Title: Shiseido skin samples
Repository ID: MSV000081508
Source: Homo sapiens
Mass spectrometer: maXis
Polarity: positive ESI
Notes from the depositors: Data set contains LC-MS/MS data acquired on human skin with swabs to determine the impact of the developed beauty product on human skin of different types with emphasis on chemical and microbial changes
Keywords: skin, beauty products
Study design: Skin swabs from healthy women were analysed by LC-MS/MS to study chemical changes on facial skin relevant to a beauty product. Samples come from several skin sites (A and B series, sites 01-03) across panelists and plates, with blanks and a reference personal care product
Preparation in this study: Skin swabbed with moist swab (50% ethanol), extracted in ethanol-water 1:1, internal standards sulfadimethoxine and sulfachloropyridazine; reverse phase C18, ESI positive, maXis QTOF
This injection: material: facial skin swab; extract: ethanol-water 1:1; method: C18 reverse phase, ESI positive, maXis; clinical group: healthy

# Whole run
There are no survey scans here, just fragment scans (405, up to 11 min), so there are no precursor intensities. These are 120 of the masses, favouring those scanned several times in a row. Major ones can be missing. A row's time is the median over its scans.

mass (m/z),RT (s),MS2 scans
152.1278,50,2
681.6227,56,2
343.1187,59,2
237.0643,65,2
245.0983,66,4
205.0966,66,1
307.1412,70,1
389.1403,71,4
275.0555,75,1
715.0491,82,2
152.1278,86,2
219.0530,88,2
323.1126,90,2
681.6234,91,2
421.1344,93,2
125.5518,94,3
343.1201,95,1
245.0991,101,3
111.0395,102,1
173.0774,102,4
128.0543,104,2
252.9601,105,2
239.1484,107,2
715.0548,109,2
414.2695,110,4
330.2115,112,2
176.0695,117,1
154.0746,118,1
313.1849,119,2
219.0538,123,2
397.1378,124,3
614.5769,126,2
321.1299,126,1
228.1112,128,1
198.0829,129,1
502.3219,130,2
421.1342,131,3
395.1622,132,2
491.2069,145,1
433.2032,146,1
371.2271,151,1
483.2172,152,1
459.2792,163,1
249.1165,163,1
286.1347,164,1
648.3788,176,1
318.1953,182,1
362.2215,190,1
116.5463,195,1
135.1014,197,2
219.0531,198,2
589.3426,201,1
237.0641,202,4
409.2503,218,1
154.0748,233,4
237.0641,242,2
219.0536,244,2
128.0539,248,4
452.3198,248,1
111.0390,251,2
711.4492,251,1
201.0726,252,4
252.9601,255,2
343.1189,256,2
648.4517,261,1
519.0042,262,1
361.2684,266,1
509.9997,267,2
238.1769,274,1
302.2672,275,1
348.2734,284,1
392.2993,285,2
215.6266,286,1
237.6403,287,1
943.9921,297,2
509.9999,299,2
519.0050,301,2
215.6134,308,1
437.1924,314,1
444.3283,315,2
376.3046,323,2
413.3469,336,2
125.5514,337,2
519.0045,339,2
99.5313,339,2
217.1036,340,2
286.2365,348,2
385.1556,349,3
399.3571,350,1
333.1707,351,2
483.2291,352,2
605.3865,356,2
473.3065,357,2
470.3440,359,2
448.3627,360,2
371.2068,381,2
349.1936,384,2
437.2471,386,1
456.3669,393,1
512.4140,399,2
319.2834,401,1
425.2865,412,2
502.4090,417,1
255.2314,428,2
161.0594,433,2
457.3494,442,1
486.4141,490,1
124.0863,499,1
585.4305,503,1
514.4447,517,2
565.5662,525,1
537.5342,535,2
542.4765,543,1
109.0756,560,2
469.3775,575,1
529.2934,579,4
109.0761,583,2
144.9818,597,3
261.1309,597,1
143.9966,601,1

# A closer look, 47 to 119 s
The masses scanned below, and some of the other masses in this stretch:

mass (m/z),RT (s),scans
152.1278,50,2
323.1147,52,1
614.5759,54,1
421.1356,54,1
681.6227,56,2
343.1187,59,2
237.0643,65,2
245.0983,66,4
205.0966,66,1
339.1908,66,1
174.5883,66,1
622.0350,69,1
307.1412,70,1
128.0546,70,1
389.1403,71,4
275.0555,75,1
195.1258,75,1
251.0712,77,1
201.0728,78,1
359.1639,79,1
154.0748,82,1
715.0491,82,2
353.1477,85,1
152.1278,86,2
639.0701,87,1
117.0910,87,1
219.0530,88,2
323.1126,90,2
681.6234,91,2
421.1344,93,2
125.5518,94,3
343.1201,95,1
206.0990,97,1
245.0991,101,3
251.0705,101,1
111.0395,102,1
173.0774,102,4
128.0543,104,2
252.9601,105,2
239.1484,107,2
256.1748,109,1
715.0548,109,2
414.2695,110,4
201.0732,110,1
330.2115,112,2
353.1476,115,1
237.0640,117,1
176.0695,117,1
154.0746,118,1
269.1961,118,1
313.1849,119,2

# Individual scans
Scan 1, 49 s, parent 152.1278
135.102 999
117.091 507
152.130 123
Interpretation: Likely formula C6H14O3 ([M+NH4]+, ion C6H18NO3+). Class: Organooxygen compounds.
Fragment ions: 117.091 C6H13O2+ loss of H2O + NH3; 135.102 C6H15O3+ loss of NH3; 152.130 C6H18NO3+ precursor
Chance of each structure for C6H14O3 [M+NH4]+: 1,1'-oxydi-2-propanol, CC(O)COCC(C)O 17%; poly(propylene glycol) macromolecule, CC(O)COC(C)CO 12%; 3-(3-hydroxypropoxy)propan-1-ol, OCCCOCCCO 7%; other 64%

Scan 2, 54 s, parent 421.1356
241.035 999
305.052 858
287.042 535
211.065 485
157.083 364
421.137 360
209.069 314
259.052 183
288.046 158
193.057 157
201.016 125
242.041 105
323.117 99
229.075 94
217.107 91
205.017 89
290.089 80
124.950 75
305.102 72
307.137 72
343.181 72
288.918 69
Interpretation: Formula candidates: C18H21N4O8+ 0.12. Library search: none.

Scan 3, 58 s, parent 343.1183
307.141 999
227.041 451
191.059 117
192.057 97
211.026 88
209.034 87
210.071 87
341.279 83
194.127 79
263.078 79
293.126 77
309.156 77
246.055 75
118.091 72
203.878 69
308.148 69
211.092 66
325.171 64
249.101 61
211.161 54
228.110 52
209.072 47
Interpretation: Best ion formula, uncertain: C15H16ClN8+.
Fragment ions: 209.034 C7H6ClN6+; 246.055 C11H9ClN5+ loss of C4H7N3; 263.078 C11H12ClN6+ loss of C4H4N2; 293.126 C14H13N8+ loss of CH3Cl; 307.141 C15H15N8+ loss of HCl

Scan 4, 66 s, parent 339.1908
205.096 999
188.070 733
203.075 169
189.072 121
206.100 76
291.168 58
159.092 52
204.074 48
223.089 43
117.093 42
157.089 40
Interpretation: Formula candidates: C17H27N2O5+ 0.15. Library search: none.

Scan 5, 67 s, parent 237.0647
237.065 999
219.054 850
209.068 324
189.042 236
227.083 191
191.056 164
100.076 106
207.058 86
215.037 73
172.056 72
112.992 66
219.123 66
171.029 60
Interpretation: Best ion formula, uncertain: C14H9N2O2+. This scan alone may not settle the call.

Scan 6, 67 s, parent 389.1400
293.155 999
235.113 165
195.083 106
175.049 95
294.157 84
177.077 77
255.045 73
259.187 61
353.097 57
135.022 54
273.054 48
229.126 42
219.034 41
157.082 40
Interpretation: No confident formula. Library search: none.

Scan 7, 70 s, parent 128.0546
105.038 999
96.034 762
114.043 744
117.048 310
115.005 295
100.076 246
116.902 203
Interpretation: Best ion formula, uncertain: C6H10NS+. This scan alone may not settle the call. Much of the strong signal is not assigned to this ion.

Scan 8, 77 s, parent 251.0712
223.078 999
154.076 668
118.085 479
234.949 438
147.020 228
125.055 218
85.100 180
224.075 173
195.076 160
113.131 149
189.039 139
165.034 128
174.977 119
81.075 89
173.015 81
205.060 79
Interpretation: Mass differences fit CO to 223.078. Small ions: 118.085 C5H12NO2+, 85.100 C6H13+. No confident formula. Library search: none.

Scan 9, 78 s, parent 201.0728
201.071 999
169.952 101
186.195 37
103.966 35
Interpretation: Likely inorganic or metal-containing ion. This scan alone may not settle the call.

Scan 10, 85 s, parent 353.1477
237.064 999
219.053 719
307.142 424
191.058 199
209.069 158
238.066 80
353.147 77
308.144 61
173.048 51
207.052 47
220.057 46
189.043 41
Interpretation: Best ion formula, uncertain: C20H21N2O4+.
Fragment ions: 237.064 C14H9N2O2+; 307.142 C19H19N2O2+ loss of CH2O2; 353.147 C20H21N2O4+ precursor

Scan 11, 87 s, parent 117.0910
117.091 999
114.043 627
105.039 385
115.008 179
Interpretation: Best ion formula, uncertain: C6H13O2+.

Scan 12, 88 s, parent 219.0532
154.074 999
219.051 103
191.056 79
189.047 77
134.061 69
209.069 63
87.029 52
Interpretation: Best ion formula, uncertain: C14H7N2O+. Possibly formed in the source. Much of the strong signal is not assigned to this ion.

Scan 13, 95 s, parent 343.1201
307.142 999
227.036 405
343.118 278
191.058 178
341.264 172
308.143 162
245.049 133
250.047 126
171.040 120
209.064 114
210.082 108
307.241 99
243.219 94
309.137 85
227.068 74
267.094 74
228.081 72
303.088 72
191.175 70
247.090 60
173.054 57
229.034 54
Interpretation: Mass differences fit HCl to 307.142. Small ions: 173.054 C6H9N2O4+. No confident formula. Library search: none.

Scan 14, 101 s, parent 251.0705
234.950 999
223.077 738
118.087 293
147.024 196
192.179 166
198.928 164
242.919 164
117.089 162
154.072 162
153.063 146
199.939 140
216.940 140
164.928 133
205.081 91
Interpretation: Mass differences fit CO to 223.077. Small ions: 118.087 C5H12NO2+. No confident formula. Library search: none.

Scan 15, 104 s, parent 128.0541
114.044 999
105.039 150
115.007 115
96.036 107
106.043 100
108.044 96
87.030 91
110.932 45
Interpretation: Best ion formula, uncertain: C6H10NS+. This scan alone may not settle the call. Much of the strong signal is not assigned to this ion.

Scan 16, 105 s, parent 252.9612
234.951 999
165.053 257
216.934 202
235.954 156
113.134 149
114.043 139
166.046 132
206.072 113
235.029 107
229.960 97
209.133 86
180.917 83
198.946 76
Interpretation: Likely inorganic or metal-containing ion. This scan alone may not settle the call.

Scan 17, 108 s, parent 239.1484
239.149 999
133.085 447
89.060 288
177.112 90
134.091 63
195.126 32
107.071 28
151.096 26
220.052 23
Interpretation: [M+H]+ of C10H22O6, probably pentaethylene glycol, OCCOCCOCCOCCOCCO. Class: Organooxygen compounds.
Fragment ions: 89.060 C4H9O2+; 107.071 C4H11O3+; 133.085 C6H13O3+; 151.096 C6H15O4+ loss of C4H8O2; 177.112 C8H17O4+ loss of C2H6O2; 239.149 C10H23O6+ precursor
Chance of each structure for C10H22O6 [M+H]+: pentaethylene glycol, OCCOCCOCCOCCOCCO 87%; other 13%

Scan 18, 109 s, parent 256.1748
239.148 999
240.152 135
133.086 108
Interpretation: Appears at about the same time as scan 17, and the two masses fit one molecule, C10H22O6, as [M+H]+ there and [M+NH4]+ here. [M+NH4]+ of C10H22O6, probably pentaethylene glycol, OCCOCCOCCOCCOCCO. Class: Organooxygen compounds.
Fragment ions: 133.086 C6H13O3+; 239.148 C10H23O6+ loss of NH3
Chance of each structure for C10H22O6 [M+NH4]+: pentaethylene glycol, OCCOCCOCCOCCOCCO 88%; other 12%

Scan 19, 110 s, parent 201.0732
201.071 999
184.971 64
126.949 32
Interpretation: Likely inorganic or metal-containing ion. This scan alone may not settle the call.

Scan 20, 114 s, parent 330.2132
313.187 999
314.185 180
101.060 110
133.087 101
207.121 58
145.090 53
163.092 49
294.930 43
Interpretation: Best ion formula, uncertain: C13H32NO8+. This ion alone may not settle the call.
Fragment ions: 101.060 C5H9O2+; 133.087 C6H13O3+; 313.187 C13H29O8+ loss of NH3; 314.185 C12H28NO8+ loss of CH4

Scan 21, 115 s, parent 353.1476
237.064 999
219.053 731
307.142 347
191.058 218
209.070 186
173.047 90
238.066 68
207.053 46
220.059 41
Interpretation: Best ion formula, uncertain: C20H21N2O4+.
Fragment ions: 209.070 C13H9N2O+; 237.064 C14H9N2O2+; 307.142 C19H19N2O2+ loss of CH2O2

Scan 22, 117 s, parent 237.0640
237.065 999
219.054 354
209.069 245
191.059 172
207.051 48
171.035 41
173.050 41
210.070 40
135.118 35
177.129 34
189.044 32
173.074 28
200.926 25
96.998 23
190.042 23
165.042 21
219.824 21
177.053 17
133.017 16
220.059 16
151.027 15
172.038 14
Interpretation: Best ion formula, uncertain: C14H9N2O2+. This scan alone may not settle the call.
Fragment ions: 191.059 C13H7N2+ loss of CH2O2; 209.069 C13H9N2O+ loss of CO; 237.065 C14H9N2O2+ precursor

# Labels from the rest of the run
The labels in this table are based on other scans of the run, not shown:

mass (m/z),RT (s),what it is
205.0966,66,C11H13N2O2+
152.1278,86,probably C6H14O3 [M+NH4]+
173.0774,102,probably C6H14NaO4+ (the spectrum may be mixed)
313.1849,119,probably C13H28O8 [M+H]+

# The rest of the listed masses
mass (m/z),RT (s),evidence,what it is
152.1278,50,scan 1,probably C6H14O3 [M+NH4]+
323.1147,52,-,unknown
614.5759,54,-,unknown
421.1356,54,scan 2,unknown
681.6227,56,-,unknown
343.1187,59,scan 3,tentatively C15H16ClN8+
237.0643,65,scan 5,tentatively C14H9N2O2+
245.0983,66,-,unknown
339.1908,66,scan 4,unknown
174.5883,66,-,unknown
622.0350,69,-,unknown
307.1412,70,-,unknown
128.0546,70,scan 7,tentatively C6H10NS+ (the spectrum may be mixed)
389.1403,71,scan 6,unknown
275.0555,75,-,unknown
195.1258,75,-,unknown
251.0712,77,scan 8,unknown
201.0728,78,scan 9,probably an inorganic or metal-containing ion
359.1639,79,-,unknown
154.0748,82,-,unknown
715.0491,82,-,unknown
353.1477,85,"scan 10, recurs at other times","tentatively C20H21N2O4+ (perhaps background, or a peak's tail)"
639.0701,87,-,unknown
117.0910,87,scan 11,tentatively C6H13O2+
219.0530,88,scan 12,tentatively C14H7N2O+ (the spectrum may be mixed)
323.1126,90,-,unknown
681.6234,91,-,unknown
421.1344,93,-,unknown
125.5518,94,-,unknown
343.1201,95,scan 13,unknown
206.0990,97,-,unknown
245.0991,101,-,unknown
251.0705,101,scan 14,unknown
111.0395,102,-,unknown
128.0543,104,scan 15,tentatively C6H10NS+ (the spectrum may be mixed)
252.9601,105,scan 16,probably an inorganic or metal-containing ion
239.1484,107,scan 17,"likely pentaethylene glycol, C10H22O6 [M+H]+, usually a lab contaminant"
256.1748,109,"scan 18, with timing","probably [M+NH4]+ of the molecule that gives 239.1484 (likely pentaethylene glycol), usually a lab contaminant"
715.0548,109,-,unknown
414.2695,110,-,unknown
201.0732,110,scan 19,probably an inorganic or metal-containing ion
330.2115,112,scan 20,tentatively C13H32NO8+
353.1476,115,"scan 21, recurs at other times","tentatively C20H21N2O4+ (perhaps background, or a peak's tail)"
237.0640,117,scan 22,tentatively C14H9N2O2+
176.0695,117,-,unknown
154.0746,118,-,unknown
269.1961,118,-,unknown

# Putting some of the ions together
- At 107 s, 2 masses probably come from one molecule, likely pentaethylene glycol (C10H22O6), usually a lab contaminant: 239.1484 [M+H]+ and 256.1748 [M+NH4]+.